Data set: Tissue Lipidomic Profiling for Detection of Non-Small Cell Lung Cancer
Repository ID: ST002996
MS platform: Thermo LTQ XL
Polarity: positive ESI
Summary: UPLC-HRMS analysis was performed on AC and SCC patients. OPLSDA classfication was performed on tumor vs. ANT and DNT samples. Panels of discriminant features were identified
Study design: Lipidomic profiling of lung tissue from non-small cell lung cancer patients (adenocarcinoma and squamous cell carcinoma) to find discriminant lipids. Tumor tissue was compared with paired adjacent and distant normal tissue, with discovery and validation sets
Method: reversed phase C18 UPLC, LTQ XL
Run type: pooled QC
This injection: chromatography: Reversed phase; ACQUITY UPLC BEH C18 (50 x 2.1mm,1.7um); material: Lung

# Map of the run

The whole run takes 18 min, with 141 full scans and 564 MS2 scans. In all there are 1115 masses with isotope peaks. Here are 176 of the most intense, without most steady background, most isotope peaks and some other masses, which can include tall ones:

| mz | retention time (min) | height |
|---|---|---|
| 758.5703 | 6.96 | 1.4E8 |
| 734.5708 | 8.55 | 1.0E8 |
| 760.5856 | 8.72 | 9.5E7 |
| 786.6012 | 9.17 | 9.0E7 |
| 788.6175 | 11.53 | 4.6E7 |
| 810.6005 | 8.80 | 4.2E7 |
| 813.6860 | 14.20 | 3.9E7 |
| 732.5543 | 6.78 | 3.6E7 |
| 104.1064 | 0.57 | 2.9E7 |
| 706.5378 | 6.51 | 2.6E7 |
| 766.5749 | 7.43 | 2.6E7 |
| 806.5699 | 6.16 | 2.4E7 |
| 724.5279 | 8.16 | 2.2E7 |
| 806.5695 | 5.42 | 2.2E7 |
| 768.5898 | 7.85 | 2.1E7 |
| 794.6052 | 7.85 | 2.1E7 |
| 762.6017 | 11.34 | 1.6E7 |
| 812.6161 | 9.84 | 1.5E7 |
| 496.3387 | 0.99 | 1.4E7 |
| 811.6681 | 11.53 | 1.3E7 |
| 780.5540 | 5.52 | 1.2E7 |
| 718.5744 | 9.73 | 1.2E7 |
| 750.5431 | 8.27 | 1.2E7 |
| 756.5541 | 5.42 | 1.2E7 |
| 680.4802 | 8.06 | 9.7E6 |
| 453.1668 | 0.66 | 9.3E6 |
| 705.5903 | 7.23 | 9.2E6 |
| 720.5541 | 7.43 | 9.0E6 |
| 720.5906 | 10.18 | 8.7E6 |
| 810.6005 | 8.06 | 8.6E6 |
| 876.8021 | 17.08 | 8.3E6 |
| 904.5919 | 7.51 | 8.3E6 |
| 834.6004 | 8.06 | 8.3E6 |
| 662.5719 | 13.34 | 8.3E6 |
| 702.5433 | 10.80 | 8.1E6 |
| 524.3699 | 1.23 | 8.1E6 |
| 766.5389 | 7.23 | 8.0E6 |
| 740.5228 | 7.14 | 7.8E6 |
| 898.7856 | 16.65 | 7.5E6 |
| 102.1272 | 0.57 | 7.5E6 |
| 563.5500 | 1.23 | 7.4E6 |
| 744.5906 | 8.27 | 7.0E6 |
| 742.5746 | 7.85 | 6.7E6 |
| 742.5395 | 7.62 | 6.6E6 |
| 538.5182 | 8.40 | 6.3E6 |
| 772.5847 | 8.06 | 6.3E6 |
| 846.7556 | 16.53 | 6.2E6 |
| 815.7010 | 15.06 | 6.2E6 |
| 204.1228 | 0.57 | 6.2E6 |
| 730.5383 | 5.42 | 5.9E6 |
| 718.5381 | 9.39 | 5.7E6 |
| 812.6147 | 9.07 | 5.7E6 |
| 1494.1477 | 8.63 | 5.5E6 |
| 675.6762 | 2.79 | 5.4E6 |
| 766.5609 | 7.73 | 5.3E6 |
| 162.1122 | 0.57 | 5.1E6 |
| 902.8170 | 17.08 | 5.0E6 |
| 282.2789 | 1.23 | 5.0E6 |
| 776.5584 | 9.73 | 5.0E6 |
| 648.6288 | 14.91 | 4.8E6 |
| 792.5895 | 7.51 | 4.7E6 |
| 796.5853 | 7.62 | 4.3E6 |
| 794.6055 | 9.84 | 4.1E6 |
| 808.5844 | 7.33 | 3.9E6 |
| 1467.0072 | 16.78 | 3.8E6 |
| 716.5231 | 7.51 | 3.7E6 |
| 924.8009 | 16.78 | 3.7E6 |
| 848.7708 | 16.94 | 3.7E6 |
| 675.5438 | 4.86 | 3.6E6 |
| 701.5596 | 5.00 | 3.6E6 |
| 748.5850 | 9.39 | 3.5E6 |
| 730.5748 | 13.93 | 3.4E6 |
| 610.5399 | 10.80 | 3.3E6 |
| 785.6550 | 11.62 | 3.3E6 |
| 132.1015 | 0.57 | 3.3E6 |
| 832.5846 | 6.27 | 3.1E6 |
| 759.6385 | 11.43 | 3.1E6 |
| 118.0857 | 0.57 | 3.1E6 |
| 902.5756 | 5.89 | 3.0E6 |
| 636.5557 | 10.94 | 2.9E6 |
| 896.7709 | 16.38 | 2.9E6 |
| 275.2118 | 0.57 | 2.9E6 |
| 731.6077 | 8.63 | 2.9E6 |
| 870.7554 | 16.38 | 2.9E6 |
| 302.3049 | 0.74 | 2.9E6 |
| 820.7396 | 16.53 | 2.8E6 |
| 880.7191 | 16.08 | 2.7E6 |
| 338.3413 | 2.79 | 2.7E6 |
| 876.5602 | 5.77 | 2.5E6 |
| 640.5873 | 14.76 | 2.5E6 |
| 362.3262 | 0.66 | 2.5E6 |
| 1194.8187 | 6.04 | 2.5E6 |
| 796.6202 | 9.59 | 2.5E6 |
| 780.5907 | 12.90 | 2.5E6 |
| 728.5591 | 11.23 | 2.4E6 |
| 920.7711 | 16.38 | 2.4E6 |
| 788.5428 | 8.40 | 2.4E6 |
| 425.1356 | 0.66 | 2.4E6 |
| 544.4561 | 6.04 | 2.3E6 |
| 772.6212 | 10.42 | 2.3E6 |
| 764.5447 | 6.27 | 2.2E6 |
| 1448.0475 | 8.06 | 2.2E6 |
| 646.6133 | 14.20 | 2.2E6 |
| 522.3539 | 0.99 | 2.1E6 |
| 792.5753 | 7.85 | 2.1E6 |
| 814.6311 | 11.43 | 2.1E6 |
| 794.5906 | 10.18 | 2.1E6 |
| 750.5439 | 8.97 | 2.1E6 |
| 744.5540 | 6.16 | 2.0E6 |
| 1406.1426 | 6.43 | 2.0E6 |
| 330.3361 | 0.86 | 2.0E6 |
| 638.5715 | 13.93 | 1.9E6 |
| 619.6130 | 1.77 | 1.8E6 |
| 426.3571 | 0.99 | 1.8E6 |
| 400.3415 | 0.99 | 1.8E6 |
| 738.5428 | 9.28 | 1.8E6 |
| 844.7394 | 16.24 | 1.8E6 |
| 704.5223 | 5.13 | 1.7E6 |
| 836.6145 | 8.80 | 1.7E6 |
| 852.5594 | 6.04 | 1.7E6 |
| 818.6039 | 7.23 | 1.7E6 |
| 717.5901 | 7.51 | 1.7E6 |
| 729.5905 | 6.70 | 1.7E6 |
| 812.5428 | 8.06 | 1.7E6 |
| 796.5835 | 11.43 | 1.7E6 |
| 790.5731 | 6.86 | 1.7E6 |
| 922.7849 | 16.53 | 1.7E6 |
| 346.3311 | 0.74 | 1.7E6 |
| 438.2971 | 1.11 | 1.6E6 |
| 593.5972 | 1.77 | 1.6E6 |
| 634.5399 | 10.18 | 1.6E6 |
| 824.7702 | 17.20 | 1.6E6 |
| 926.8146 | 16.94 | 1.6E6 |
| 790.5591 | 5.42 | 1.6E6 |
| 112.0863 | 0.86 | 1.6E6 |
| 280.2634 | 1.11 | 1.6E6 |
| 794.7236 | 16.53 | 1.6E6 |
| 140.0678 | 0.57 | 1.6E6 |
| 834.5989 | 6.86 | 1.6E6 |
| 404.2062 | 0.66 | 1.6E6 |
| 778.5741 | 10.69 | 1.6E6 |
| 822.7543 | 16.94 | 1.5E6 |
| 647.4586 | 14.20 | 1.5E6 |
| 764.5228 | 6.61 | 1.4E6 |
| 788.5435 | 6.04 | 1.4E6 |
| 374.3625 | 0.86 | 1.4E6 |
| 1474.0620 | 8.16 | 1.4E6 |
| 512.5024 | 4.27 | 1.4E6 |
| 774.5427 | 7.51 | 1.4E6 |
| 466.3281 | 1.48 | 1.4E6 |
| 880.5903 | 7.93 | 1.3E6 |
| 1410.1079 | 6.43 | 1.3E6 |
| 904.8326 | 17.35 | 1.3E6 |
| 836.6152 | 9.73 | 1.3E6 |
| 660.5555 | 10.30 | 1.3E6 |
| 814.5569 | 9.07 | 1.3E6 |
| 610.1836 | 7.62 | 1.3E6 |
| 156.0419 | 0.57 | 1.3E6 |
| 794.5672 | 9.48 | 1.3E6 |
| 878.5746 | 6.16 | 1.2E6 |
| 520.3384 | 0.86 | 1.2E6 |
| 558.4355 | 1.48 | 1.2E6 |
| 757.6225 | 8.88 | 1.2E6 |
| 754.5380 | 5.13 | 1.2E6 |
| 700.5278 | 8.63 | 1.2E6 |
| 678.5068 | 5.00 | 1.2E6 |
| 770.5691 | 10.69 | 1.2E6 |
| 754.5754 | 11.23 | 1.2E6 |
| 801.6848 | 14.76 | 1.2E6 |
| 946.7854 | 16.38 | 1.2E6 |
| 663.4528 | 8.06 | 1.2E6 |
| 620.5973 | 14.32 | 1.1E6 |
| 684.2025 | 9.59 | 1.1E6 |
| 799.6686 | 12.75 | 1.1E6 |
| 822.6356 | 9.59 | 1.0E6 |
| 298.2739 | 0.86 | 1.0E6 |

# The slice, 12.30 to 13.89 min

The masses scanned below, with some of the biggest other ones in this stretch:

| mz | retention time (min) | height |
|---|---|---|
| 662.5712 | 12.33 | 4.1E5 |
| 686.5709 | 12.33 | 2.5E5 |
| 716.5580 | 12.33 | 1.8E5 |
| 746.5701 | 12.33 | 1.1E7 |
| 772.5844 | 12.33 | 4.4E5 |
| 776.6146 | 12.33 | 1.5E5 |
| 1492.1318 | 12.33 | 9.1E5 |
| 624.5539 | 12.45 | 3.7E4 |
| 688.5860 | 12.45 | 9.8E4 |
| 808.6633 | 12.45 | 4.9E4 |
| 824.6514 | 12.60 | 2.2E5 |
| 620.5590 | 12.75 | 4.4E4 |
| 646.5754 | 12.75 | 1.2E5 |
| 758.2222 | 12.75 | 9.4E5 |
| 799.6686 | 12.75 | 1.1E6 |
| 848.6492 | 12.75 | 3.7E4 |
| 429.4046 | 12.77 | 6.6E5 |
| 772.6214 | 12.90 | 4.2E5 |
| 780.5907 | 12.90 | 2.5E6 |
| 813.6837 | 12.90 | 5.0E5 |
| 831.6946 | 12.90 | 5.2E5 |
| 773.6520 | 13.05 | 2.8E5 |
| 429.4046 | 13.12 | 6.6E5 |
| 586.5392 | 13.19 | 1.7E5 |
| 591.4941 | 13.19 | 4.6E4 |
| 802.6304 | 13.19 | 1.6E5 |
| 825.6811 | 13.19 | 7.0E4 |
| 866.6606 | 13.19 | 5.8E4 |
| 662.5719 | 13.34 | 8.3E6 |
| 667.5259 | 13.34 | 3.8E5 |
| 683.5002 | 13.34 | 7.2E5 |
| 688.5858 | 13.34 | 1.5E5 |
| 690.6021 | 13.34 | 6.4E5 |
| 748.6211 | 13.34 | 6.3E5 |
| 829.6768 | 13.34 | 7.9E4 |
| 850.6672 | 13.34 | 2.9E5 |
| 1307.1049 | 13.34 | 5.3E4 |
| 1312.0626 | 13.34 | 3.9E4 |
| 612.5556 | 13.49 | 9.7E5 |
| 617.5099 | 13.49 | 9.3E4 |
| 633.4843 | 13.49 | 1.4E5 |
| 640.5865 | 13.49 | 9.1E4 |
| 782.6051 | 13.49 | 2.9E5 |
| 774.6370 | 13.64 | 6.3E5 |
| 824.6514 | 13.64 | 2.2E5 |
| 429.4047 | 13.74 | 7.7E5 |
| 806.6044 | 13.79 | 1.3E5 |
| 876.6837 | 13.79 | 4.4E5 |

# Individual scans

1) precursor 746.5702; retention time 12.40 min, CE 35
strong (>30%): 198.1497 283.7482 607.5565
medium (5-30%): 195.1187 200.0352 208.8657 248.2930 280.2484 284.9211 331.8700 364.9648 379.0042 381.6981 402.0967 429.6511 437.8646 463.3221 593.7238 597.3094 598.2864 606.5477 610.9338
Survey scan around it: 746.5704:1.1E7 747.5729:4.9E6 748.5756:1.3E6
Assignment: A weak lead: PE 36:1, C41H80NO8P, [M+H]+.

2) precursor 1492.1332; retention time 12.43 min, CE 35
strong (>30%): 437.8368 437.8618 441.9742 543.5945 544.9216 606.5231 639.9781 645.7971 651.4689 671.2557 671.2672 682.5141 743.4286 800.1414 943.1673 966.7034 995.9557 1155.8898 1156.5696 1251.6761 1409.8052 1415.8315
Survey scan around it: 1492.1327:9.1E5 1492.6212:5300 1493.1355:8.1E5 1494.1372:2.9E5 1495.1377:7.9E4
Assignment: Best ion formula, uncertain: C82H161N2O16P2+. This ion alone may not settle the call. Some main peaks are unassigned, so the spectrum may be mixed.

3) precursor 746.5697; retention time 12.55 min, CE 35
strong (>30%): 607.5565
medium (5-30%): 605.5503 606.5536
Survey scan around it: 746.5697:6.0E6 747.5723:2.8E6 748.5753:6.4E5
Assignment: Composition C41H81NO8P+; not identified further. (p = 0.98).
Fragment ions: 605.5503 C39H73O4+

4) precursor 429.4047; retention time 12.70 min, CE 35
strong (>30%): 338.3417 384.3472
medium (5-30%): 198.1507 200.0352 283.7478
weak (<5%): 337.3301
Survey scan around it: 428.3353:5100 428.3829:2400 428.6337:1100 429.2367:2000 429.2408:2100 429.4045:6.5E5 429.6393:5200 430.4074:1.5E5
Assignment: Neutral losses: C2H7N to 384.3472, C3H9NO2 to 338.3417. Tentative formulas, best first: C25H53N2O3+, score 0.62. Top candidate: [M+H]+ of C25H52N2O3. Under C25H53N2O3+: peaks explained: 384.3472 C23H46NO3+, 338.3417 C22H44NO+. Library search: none.

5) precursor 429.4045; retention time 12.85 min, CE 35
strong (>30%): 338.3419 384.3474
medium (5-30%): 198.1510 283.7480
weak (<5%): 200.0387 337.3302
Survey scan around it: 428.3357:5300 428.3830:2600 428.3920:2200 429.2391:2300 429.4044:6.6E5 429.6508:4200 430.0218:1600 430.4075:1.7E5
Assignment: Neutral losses: C2H7N to 384.3474, C3H9NO2 to 338.3419. Tentative formulas, best first: C25H53N2O3+, score 0.49. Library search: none.

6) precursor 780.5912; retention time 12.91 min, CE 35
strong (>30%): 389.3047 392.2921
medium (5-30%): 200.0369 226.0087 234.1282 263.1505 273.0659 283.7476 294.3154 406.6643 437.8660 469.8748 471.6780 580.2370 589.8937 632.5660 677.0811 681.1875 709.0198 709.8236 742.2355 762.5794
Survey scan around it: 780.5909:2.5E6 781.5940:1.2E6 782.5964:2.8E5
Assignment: Composition C45H83NO7P+; not identified further. (p = 0.93).
Fragment ions: 234.1282 C17H16N+; 294.3154 C20H40N+; 389.3047 C25H41O3+; 392.2921 C20H43NO4P+; 762.5794 C45H81NO6P+

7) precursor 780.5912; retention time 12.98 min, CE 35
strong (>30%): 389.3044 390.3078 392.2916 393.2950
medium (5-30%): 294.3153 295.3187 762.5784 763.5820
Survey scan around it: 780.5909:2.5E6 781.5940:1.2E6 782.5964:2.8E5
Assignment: Composition C45H83NO7P+; not identified further. (p = 0.97).
Fragment ions: 294.3153 C20H40N+; 389.3044 C25H41O3+; 392.2916 C20H43NO4P+; 762.5784 C45H81NO6P+

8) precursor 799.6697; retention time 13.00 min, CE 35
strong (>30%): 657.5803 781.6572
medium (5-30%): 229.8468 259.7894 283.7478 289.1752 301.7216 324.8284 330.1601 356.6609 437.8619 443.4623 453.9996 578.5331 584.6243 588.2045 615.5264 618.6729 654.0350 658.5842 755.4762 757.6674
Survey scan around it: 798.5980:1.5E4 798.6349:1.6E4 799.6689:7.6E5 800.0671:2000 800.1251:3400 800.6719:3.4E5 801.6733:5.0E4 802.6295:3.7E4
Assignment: Composition C46H92N2O6P+; not identified further. A better scan would help confirm this.

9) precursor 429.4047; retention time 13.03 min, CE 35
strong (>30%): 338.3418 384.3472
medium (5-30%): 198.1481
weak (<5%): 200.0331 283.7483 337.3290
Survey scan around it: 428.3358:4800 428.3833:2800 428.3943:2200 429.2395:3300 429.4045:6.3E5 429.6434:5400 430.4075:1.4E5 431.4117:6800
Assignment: Neutral losses: C2H7N to 384.3472, C3H9NO2 to 338.3418. Tentative formulas, best first: C25H53N2O3+, score 0.83. Top candidate: [M+H]+ of C25H52N2O3. Under C25H53N2O3+: fragments: 384.3472 C23H46NO3+, 338.3418 C22H44NO+, 198.1481 C11H20NO2+. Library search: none.

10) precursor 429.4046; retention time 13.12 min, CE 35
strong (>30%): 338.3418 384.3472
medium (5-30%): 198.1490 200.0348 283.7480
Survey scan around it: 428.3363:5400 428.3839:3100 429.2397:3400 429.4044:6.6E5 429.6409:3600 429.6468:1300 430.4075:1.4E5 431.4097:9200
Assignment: Neutral losses: C2H7N to 384.3472, C3H9NO2 to 338.3418. Tentative formulas, best first: C25H53N2O3+, score 0.72. Top candidate: [M+H]+ of C25H52N2O3. Under C25H53N2O3+: fragment formulas: 384.3472 C23H46NO3+, 338.3418 C22H44NO+, 198.1490 C11H20NO2+. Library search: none.

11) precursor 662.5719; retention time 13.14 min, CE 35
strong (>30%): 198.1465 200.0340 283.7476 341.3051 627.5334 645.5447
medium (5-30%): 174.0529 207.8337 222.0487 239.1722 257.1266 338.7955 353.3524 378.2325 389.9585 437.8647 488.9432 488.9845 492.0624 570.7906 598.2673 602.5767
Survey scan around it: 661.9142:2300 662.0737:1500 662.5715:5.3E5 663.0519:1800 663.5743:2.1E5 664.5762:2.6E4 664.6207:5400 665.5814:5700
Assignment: Best ion formula, uncertain: C41H76NO5+.

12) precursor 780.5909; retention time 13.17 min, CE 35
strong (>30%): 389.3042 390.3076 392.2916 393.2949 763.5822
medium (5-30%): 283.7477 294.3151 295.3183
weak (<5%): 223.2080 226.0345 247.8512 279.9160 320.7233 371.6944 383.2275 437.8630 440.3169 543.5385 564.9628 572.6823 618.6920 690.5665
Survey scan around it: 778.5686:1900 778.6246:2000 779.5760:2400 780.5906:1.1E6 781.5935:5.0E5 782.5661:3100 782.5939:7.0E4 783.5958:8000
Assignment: Composition C45H83NO7P+; not identified further.

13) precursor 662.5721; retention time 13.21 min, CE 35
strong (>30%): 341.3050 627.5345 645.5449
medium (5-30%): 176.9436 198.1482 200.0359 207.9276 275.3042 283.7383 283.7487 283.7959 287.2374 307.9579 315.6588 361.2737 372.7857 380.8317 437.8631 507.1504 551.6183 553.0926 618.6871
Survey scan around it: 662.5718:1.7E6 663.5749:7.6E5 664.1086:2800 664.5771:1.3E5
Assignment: Composition C41H76NO5+; not identified further. (p = 0.95).
Fragment ions: 198.1482 C11H20NO2+; 287.2374 C20H31O+; 341.3050 C21H41O3+; 361.2737 C23H37O3+; 627.5345 C41H71O4+; 645.5449 C41H73O5+

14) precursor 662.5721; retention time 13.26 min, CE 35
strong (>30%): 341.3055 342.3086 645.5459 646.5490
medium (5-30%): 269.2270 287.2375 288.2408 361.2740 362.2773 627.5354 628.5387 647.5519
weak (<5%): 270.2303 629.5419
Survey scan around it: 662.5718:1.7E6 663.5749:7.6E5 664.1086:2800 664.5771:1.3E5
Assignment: The fragments point to diacylglycerol: DG 18:0_20:4, C41H72O5, [M+NH4]+.
Fragment ions: 269.2270 C20H29+; 287.2375 C20H31O+; 341.3055 C21H41O3+; 361.2740 C23H37O3+; 627.5354 C41H71O4+; 645.5459 C41H73O5+

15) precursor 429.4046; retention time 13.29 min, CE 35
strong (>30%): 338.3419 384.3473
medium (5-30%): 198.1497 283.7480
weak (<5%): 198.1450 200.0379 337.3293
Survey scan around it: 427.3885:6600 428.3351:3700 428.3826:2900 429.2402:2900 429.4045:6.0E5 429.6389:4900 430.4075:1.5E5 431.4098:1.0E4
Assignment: Neutral losses: C2H7N to 384.3473, C3H9NO2 to 338.3419. Tentative formulas, best first: C25H53N2O3+, score 0.43. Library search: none.

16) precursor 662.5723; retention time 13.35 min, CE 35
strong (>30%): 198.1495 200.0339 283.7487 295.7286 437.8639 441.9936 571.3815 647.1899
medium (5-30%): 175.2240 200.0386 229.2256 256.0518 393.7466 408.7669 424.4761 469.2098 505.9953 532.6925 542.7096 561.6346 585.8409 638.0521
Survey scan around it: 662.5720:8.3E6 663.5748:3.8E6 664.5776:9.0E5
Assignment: Composition C41H76NO5+; not identified further. A better scan would help confirm this. Some main peaks are unassigned, so the spectrum may be mixed.

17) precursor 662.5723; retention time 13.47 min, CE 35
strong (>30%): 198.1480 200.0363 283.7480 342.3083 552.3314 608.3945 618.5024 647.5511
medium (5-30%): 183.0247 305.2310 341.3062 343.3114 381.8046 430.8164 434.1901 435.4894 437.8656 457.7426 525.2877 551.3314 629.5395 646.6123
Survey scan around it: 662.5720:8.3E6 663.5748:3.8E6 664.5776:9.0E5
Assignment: Best ion formula, uncertain: C41H76NO5+. Some main peaks are unassigned, so the spectrum may be mixed.

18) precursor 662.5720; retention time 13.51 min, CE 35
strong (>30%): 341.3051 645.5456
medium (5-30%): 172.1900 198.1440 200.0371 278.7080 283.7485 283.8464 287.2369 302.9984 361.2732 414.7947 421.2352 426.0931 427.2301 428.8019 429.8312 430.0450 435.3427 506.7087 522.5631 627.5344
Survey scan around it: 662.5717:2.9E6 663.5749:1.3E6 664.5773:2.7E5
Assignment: The fragments point to diacylglycerol: DG 18:0_20:4, C41H72O5, [M+NH4]+.
Fragment ions: 287.2369 C20H31O+; 341.3051 C21H41O3+; 361.2732 C23H37O3+; 627.5344 C41H71O4+; 645.5456 C41H73O5+

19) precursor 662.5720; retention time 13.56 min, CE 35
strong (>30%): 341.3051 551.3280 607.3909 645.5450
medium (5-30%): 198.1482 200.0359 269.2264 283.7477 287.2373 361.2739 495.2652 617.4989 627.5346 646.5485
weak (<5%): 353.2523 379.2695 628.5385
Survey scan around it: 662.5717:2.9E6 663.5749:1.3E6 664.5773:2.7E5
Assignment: Fragments are those of a diacylglycerol. Mass fits DG 18:0_20:4, C41H72O5, as [M+NH4]+. Chain lengths come from the fragments; sn-positions and double-bond positions are open.
Fragment ions: 198.1482 C11H20NO2+; 269.2264 C20H29+; 287.2373 C20H31O+; 341.3051 C21H41O3+; 361.2739 C23H37O3+; 627.5346 C41H71O4+; 645.5450 C41H73O5+

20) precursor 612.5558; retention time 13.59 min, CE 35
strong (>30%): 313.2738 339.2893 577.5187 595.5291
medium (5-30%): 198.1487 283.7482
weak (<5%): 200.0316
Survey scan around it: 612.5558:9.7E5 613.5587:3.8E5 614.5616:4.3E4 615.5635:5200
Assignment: Lipid: DG 16:0_18:1 (C37H70O5, [M+NH4]+). Chain lengths come from the fragments; sn-positions and double-bond positions are open.
Fragment ions: 198.1487 C11H20NO2+; 313.2738 C19H37O3+; 339.2893 C21H39O3+; 577.5187 C37H69O4+; 595.5291 C37H71O5+

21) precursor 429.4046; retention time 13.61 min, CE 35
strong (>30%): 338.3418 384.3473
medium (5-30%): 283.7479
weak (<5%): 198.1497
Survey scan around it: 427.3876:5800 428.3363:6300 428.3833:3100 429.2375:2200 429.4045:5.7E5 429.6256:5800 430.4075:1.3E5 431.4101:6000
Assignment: Neutral losses: C2H7N to 384.3473, C3H9NO2 to 338.3418. Tentative formulas, best first: C25H53N2O3+, score 0.44. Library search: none.

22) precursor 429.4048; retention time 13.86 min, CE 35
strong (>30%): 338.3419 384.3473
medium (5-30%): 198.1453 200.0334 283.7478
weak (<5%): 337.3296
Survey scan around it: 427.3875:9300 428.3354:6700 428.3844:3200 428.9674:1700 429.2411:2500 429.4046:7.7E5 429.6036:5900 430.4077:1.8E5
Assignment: Neutral losses: C2H7N to 384.3473, C3H9NO2 to 338.3419. Tentative formulas, best first: C25H53N2O3+, score 0.62. Top candidate: [M+H]+ of C25H52N2O3. Under C25H53N2O3+: assigned product ions: 384.3473 C23H46NO3+, 338.3419 C22H44NO+. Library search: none.

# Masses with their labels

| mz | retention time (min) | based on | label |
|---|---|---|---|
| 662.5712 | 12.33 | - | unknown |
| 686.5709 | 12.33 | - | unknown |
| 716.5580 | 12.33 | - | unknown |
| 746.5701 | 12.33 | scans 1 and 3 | tentatively PE 36:1, C41H80NO8P [M+H]+ |
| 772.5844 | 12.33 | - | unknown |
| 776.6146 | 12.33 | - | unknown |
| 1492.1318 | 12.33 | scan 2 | tentatively C82H161N2O16P2+ (the spectrum may be mixed) |
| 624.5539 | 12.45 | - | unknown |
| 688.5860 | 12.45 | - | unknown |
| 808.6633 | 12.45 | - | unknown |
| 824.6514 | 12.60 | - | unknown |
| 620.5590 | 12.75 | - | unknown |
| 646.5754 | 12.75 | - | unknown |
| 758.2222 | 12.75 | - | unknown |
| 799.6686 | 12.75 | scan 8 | probably C46H92N2O6P+ |
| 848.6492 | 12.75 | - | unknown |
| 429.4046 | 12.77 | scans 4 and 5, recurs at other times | unknown (perhaps background, or a peak's tail) |
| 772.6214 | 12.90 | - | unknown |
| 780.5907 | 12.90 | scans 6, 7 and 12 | C45H83NO7P+ |
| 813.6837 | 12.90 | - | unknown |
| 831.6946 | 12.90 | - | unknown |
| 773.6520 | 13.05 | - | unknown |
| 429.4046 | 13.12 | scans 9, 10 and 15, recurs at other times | unknown (perhaps background, or a peak's tail) |
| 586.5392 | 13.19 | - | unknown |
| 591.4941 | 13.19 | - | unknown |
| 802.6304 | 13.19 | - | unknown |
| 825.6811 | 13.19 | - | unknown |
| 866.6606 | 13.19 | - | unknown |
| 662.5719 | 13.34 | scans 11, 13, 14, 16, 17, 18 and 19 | DG 18:0_20:4, C41H72O5 [M+NH4]+ |
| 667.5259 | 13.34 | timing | probably [M+Na]+ of the molecule that gives 662.5719 (DG 18:0_20:4) |
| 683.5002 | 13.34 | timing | probably [M+K]+ of the molecule that gives 662.5719 (DG 18:0_20:4) |
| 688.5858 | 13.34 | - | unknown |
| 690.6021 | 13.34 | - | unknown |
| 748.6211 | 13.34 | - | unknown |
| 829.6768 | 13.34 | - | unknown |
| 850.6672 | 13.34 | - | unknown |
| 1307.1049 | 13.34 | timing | probably [2M+NH4]+ of the molecule that gives 662.5719 (DG 18:0_20:4) |
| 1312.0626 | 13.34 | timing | probably [2M+Na]+ of the molecule that gives 662.5719 (DG 18:0_20:4) |
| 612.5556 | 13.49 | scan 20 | DG 16:0_18:1, C37H70O5 [M+NH4]+ |
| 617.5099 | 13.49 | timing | probably [M+Na]+ of the molecule that gives 612.5556 (DG 16:0_18:1) |
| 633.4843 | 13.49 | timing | probably [M+K]+ of the molecule that gives 612.5556 (DG 16:0_18:1) |
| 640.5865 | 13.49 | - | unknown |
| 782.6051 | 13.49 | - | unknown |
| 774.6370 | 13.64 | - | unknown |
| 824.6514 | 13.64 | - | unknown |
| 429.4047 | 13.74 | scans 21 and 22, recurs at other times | unknown (perhaps background, or a peak's tail) |
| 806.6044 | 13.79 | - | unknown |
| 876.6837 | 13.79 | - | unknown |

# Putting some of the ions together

- At 13.34 min, 5 masses probably come from one molecule, DG 18:0_20:4 (C41H72O5): 662.5719 [M+NH4]+, 667.5259 [M+Na]+, 683.5002 [M+K]+, 1312.0626 [2M+Na]+ and 1307.1049 [2M+NH4]+.
- At 13.49 min, 3 masses probably come from one molecule, DG 16:0_18:1 (C37H70O5): 612.5556 [M+NH4]+, 617.5099 [M+Na]+ and 633.4843 [M+K]+.